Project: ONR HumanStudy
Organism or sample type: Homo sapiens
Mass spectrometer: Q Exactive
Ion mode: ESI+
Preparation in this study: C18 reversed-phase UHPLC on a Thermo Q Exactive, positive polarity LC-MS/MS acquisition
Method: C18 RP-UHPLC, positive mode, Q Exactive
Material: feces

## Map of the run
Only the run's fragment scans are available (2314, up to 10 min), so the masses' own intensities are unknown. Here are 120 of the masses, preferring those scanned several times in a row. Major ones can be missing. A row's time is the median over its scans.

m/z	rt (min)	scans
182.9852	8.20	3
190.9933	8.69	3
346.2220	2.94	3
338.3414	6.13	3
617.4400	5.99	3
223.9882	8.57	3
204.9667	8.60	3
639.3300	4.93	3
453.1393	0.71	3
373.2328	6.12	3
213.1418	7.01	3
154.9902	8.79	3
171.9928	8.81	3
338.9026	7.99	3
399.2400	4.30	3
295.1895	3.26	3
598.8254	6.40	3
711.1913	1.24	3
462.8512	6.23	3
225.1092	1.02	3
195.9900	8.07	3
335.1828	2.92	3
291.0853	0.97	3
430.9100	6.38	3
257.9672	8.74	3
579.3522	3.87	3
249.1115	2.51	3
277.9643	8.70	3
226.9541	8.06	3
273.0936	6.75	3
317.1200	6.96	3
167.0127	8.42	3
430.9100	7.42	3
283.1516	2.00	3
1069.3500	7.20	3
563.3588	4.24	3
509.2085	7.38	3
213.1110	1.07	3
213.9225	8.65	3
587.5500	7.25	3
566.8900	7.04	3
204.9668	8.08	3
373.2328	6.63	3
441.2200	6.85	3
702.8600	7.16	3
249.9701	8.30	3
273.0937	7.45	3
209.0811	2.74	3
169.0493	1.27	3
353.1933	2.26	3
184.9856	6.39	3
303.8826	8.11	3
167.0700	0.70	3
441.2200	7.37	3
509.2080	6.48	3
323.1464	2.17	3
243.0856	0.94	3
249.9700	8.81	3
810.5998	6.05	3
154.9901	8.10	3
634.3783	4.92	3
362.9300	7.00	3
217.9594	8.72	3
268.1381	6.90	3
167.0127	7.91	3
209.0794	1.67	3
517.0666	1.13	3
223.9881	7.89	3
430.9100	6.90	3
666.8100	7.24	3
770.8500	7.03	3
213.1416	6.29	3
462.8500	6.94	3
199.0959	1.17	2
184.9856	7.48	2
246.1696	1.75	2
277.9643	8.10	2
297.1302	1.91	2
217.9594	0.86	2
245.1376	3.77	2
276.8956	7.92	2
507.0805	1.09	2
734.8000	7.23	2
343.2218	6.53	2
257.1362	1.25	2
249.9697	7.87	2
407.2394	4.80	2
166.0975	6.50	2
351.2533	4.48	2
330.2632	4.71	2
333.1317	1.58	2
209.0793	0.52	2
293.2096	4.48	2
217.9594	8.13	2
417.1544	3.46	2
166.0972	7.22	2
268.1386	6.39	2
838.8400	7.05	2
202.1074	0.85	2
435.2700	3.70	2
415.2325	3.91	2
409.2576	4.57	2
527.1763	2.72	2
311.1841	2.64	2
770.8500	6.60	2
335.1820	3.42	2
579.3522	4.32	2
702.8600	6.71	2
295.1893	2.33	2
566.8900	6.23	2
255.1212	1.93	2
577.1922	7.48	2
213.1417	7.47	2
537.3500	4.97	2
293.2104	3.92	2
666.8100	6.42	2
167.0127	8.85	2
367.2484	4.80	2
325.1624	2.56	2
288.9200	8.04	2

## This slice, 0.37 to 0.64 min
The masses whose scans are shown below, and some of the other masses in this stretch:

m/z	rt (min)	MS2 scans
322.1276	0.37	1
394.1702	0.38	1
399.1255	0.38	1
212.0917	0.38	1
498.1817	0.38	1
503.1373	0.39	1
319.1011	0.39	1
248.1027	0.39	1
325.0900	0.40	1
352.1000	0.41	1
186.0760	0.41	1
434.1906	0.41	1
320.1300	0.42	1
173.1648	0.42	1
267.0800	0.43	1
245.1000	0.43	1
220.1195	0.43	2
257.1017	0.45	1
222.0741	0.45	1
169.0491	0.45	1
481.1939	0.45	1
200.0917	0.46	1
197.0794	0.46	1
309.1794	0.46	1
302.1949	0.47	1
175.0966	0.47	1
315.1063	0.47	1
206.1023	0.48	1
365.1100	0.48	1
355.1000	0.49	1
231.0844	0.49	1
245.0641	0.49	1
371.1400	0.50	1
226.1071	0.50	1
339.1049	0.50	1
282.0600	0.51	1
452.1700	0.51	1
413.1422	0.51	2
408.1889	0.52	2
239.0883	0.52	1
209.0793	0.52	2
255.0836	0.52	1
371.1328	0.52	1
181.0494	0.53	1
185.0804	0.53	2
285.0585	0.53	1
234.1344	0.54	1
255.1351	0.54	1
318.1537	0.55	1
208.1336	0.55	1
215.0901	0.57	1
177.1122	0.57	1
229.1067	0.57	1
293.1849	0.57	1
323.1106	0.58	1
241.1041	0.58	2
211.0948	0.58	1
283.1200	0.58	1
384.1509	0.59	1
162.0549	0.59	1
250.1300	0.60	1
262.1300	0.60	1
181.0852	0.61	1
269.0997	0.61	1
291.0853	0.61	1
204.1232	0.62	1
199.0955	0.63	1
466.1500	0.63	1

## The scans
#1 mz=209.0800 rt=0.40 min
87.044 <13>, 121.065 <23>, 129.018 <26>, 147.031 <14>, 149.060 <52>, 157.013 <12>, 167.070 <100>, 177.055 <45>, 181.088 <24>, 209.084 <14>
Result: Losses from the precursor: CH4O to 177.055, C2H2O to 167.070, C2H4O2 to 149.060. Ion formula C11H13O4+; adduct and structure open. This scan alone may not settle the call.
Possible structures for C11H12O4 [M+H]+ (probability): Sinapaldehyde, COc1cc(C=CC=O)cc(OC)c1O, p=0.06 | Malbranicin, COC1=CC(=O)C=C(C(C)C(C)=O)C1=O, p=0.05 | COC(=O)C1=CC(=O)C2CCCC1C2=O, p=0.04 | not listed, p=0.85

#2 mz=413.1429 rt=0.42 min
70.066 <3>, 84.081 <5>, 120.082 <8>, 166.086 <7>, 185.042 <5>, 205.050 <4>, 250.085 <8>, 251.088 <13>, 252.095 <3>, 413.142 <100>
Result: Losses from the precursor: C6H10O5 to 251.088. Small ions: 84.081 C5H10N+, 70.066 C4H8N+.

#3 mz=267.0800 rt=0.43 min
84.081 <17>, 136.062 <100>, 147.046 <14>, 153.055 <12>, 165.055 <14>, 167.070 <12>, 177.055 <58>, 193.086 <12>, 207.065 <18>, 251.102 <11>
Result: Small ions: 84.081 C5H10N+. Candidate ion formulas, none certain: C12H15N2O3S+ 0.51. If right, neutral C12H14N2O3S, [M+H]+.

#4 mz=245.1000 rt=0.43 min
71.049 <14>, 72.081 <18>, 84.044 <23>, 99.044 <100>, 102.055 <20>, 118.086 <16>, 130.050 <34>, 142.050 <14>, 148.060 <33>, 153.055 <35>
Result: Assigned product ions: 153.055 C8H9O3+, 99.044 C5H7O2+, 71.049 C4H7O+. Tentative composition C11H17O6+.

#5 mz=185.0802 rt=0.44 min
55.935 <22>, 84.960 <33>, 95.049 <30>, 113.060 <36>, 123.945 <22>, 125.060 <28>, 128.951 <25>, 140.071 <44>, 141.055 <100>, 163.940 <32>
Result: Losses from the precursor: C2H4O2 to 125.060. Fragment formulas: 141.055 C7H9O3+, 113.060 C6H9O2+, 95.049 C6H7O+. Likely formula C9H12O4 ([M+H]+, ion C9H13O4+).

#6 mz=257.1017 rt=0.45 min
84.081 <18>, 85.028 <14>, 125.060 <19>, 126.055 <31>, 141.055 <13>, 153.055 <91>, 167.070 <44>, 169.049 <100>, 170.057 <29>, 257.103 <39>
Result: Losses from the precursor: C5H8O4 to 125.060. Small ions: 85.028 C4H5O2+, 84.081 C5H10N+.

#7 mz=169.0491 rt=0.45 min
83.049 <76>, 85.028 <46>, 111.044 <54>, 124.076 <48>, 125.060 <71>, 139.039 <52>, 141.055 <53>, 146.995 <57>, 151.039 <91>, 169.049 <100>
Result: Peaks explained: 151.039 C8H7O3+, 125.060 C7H9O2+, 83.049 C5H7O+. Formula only (level 4): ion C8H9O4+; adduct uncertain.

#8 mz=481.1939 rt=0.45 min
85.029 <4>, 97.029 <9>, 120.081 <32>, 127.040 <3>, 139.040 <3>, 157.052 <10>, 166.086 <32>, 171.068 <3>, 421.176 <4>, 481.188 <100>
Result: Small ions: 120.081 C8H10N+, 97.029 C5H5O2+, 85.029 C4H5O2+.

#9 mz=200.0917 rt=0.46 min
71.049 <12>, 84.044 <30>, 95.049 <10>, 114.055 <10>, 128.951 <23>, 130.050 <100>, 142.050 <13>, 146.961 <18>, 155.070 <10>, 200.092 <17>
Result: Assigned ions: 130.050 C5H8NO3+, 84.044 C4H6NO+. Ion formula C9H14NO4+; adduct and structure open.
Possible structures for C9H13NO4 [M+H]+ (probability): 5-oxo-1-(3-oxobutyl)pyrrolidine-2-carboxylic acid, CC(=O)CCN1C(=O)CCC1C(=O)O, p=0.24 | 1-butanoyl-5-oxopyrrolidine-2-carboxylic acid, CCCC(=O)N1C(=O)CCC1C(=O)O, p=0.04 | O=C1CCC(C(=O)OCC=CCO)N1 (in silico), p=0.03 | not listed, p=0.69

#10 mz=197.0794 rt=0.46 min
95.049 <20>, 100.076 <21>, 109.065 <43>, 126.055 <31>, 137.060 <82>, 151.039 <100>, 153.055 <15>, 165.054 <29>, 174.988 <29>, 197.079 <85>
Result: Losses from the precursor: CH4O to 165.054.

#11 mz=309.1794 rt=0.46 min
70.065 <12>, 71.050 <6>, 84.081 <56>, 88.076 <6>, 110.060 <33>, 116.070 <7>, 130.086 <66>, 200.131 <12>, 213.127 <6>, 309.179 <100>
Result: Tentative composition C16H25N2O4+.

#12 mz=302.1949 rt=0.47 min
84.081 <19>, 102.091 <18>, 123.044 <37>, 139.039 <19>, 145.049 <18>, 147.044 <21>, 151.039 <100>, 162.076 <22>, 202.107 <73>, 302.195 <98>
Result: Assigned ions: 202.107 C9H16NO4+, 162.076 C6H12NO4+, 151.039 C8H7O3+, 123.044 C7H7O2+. Tentative composition C15H28NO5+.
Possible structures for C15H27NO5 [M+H]+ (probability): CC1(C)CC(O)CC(C)(C)N1CCOC(=O)CCC(=O)O, p=0.22 | CC1(C)CC(O)CC(C)(C)N1CCOC(=O)CCOC=O, p=0.08 | not listed, p=0.70

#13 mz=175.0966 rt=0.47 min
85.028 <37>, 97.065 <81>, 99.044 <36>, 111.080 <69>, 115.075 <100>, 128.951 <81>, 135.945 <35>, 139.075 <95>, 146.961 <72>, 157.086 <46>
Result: Losses from the precursor: H2O to 157.086, 2 H2O to 139.075, C2H4O2 to 115.075, CH2O2 + H2O to 111.080. Likely formula C8H14O4 ([M+H]+, ion C8H15O4+).

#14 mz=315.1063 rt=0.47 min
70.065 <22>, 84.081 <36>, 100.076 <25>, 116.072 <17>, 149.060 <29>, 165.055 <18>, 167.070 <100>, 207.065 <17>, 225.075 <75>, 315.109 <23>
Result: Small ions: 84.081 C5H10N+, 70.065 C4H8N+.

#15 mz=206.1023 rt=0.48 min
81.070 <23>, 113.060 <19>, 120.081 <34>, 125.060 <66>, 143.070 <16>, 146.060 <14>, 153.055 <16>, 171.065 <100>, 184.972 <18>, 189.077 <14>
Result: Likely formula C8H12O5 ([M+NH4]+, ion C8H16NO5+).

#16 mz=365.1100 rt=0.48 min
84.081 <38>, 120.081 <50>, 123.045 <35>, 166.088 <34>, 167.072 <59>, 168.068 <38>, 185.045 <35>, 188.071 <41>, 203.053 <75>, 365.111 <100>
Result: Small ions: 120.081 C8H10N+, 84.081 C5H10N+. Candidate ion formulas, none certain: C16H21N4O2S2+ 0.25.

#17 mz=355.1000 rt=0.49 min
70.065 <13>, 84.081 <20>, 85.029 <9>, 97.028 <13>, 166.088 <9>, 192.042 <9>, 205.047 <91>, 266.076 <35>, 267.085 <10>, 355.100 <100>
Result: Small ions: 85.029 C4H5O2+, 84.081 C5H10N+, 70.065 C4H8N+.

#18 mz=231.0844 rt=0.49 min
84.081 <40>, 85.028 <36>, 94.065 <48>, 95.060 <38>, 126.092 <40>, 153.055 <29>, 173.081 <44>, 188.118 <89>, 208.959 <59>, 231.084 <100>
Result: Small ions: 95.060 C5H7N2+, 94.065 C6H8N+, 85.028 C4H5O2+, 84.081 C5H10N+.

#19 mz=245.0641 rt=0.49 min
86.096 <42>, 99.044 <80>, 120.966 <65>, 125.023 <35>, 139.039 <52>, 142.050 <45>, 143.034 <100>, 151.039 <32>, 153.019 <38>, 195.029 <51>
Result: Small ions: 142.050 C6H8NO3+.

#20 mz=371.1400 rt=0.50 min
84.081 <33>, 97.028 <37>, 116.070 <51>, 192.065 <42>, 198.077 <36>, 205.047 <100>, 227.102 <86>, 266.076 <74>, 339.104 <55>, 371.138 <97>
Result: Small ions: 116.070 C5H10NO2+, 84.081 C5H10N+.

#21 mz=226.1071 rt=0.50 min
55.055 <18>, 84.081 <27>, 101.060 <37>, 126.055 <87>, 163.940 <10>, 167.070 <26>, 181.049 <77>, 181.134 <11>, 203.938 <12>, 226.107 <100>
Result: Losses from the precursor: C2H7N to 181.049. Assigned product ions: 181.049 C9H9O4+, 126.055 C6H8NO2+. Likely formula C11H15NO4 ([M+H]+, ion C11H16NO4+).

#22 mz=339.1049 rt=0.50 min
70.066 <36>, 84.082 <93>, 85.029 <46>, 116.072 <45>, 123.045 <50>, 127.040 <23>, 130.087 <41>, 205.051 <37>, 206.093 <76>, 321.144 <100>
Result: Small ions: 130.087 C6H12NO2+, 123.045 C7H7O2+, 116.072 C5H10NO2+, 85.029 C4H5O2+, 84.082 C5H10N+.

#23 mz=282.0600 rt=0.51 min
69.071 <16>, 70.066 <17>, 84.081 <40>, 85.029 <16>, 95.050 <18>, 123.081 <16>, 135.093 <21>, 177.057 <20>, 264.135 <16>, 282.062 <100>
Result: Small ions: 95.050 C6H7O+, 85.029 C4H5O2+, 84.081 C5H10N+, 70.066 C4H8N+, 69.071 C5H9+.

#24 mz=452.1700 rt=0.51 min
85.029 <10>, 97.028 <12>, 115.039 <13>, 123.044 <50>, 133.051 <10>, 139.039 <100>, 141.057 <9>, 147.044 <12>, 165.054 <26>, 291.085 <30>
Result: Assigned product ions: 139.039 C7H7O3+, 123.044 C7H7O2+. Tentative composition C25H26NO7+.

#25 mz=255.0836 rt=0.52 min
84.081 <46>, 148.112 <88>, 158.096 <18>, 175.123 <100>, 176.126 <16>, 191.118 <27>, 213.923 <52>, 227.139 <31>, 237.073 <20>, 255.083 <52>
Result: Losses from the precursor: H2O to 237.073. Small ions: 84.081 C5H10N+.

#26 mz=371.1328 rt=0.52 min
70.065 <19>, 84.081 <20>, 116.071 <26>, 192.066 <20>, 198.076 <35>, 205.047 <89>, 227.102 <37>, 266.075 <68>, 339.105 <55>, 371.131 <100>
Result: Tentatively Porfiromycin, COC12C(COC(N)=O)C3=C(C(=O)C(C)=C(N)C3=O)N1CC1C2N1C or a related isomer (C16H20N4O5, [M+Na]+).
Possible structures for C16H20N4O5 [M+Na]+ (probability): Porfiromycin, COC12C(COC(N)=O)C3=C(C(=O)C(C)=C(N)C3=O)N1CC1C2N1C, p=0.11 | not listed, p=0.89

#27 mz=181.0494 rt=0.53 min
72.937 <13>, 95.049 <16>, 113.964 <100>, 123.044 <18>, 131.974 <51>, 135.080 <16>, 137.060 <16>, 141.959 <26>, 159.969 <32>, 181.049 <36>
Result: Losses from the precursor: CO2 to 137.060, C3H2O3 to 95.049. Ion formula C9H9O4+; adduct and structure open. Some main peaks are unassigned, so the spectrum may be mixed.

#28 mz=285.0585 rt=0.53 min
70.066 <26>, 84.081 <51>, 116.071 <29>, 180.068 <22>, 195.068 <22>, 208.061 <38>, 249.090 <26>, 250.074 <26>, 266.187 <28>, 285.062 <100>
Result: Small ions: 84.081 C5H10N+, 70.066 C4H8N+.

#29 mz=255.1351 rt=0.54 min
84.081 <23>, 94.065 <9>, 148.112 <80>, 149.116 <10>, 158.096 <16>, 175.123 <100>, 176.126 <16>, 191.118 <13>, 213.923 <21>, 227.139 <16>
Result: Losses from the precursor: CH2O2 + H2O to 191.118. Fragment formulas: 227.139 C11H19N2O3+, 191.118 C11H15N2O+, 175.123 C11H15N2+, 158.096 C11H12N+, 148.112 C10H14N+, 84.081 C5H10N+. [M+H]+ of C12H18N2O4; best candidate, uncertain: pyrraline, NC(CCCCn1c(C=O)ccc1CO)C(=O)O.
Possible structures for C12H18N2O4 [M+H]+ (probability): pyrraline, NC(CCCCn1c(C=O)ccc1CO)C(=O)O, p=0.67 | NC(CCCCc1cc(CO)[nH]c1C=O)C(=O)O, p=0.04 | not listed, p=0.29

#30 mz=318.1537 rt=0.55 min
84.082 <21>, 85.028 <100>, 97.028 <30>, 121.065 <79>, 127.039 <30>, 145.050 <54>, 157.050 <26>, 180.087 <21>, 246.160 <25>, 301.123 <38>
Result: Peaks explained: 145.050 C6H9O4+, 121.065 C8H9O+, 97.028 C5H5O2+, 85.028 C4H5O2+. Ion formula C14H24NO7+; adduct and structure open.

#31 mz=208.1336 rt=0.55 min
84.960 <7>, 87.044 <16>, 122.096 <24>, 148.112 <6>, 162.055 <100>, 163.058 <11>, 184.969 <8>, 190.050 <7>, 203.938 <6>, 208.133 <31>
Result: Ion formula C12H18NO2+; adduct and structure open. This scan alone may not settle the call. Some main peaks are unassigned, so the spectrum may be mixed.

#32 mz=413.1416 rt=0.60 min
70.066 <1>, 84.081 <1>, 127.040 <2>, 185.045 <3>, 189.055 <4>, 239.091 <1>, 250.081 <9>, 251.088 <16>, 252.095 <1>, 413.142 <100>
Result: Losses from the precursor: C6H10O5 to 251.088. Tentatively COc1cc(CC(O)CO)cc(OC)c1OC1OC(CO)C(O)C(O)C1O or a related isomer (C17H26O10, [M+Na]+).

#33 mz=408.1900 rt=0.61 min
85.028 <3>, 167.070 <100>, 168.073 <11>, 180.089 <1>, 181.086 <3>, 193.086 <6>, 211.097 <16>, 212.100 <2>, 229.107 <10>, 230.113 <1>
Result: Elutes with scan 32, and together they fit one molecule, C17H26O10, as [M+Na]+ there and [M+NH4]+ here. Tentatively COc1cc(CC(O)CO)cc(OC)c1OC1OC(CO)C(O)C(O)C1O or a related isomer (C17H26O10, [M+NH4]+).

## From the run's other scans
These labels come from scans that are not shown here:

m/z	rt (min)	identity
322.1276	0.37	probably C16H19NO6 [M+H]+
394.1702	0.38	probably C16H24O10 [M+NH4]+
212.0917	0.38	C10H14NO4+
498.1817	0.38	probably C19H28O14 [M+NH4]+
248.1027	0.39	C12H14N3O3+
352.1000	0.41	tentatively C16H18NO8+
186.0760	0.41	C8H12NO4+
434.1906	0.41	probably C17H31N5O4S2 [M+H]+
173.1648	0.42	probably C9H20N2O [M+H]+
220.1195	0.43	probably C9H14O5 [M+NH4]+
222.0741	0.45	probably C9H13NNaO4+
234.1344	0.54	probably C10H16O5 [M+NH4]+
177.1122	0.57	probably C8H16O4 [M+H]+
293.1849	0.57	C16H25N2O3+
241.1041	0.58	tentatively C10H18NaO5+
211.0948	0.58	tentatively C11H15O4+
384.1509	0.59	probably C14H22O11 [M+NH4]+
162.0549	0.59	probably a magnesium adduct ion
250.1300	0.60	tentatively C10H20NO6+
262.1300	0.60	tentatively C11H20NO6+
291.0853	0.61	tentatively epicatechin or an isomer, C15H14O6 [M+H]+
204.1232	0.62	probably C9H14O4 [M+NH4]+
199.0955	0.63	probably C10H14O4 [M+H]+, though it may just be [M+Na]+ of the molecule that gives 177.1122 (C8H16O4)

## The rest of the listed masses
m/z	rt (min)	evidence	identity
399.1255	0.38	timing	probably [M+Na]+ of the molecule that gives 394.1702 (C16H24O10)
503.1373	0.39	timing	probably [M+Na]+ of the molecule that gives 498.1817 (C19H28O14)
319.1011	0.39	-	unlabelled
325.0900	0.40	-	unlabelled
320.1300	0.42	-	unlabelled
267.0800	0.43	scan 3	unlabelled
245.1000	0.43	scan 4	tentatively C11H17O6+
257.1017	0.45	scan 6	unlabelled
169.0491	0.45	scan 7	C8H9O4+
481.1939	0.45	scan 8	unlabelled
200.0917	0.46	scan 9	C9H14NO4+
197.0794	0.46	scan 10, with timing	probably [M+Na]+ of the molecule that gives 175.0966 (C8H14O4)
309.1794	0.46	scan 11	tentatively C16H25N2O4+
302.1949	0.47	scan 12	tentatively C15H28NO5+
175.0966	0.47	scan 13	probably C8H14O4 [M+H]+
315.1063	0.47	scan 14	unlabelled
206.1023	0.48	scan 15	probably C8H12O5 [M+NH4]+
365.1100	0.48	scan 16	unlabelled
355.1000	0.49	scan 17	unlabelled
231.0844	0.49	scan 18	unlabelled
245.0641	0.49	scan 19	unlabelled
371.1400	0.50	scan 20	unlabelled
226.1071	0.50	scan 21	probably C11H15NO4 [M+H]+
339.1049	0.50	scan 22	unlabelled
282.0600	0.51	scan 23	unlabelled
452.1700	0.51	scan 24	tentatively C25H26NO7+
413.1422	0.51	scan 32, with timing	probably [M+Na]+ of the molecule that gives 408.1889 (tentatively COc1cc(CC(O)CO)cc(OC)c1OC1OC(CO)C(O)C(O)C1O or an isomer)
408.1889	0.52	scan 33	tentatively COc1cc(CC(O)CO)cc(OC)c1OC1OC(CO)C(O)C(O)C1O or an isomer, C17H26O10 [M+NH4]+
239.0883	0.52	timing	probably [M+Na]+ of the molecule that gives 234.1344 (C10H16O5)
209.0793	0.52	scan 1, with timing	probably [M+H-NH3]+ of the molecule that gives 226.1071 (C11H15NO4)
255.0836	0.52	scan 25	unlabelled
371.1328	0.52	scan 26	tentatively Porfiromycin or an isomer, C16H20N4O5 [M+Na]+
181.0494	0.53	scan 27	probably C9H9O4+ (the spectrum may be mixed)
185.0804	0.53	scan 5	probably C9H12O4 [M+H]+
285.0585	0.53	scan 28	unlabelled
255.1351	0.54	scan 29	tentatively pyrraline, C12H18N2O4 [M+H]+
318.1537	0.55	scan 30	C14H24NO7+
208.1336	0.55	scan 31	probably C12H18NO2+ (the spectrum may be mixed)
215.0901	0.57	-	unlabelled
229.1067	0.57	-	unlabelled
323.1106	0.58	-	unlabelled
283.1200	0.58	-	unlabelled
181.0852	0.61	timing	probably [M+H-2H2O]+ of the molecule that gives 234.1344 (C10H16O5)
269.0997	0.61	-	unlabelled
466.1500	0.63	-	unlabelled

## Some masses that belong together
- At 0.38 min, 2 masses probably come from one molecule, C16H24O10: 394.1702 [M+NH4]+ and 399.1255 [M+Na]+.
- At 0.38 min, 2 masses probably come from one molecule, C19H28O14: 498.1817 [M+NH4]+ and 503.1373 [M+Na]+.
- At 0.47 min, 2 masses probably come from one molecule, C8H14O4: 175.0966 [M+H]+ and 197.0794 [M+Na]+.
- At 0.50 min, 2 masses probably come from one molecule, C11H15NO4: 226.1071 [M+H]+ and 209.0793 [M+H-NH3]+.
- At 0.52 min, 2 masses probably come from one molecule, tentatively COc1cc(CC(O)CO)cc(OC)c1OC1OC(CO)C(O)C(O)C1O or an isomer (C17H26O10): 408.1889 [M+NH4]+ and 413.1422 [M+Na]+.
- At 0.54 min, 3 masses probably come from one molecule, C10H16O5: 234.1344 [M+NH4]+, 239.0883 [M+Na]+ and 181.0852 [M+H-2H2O]+.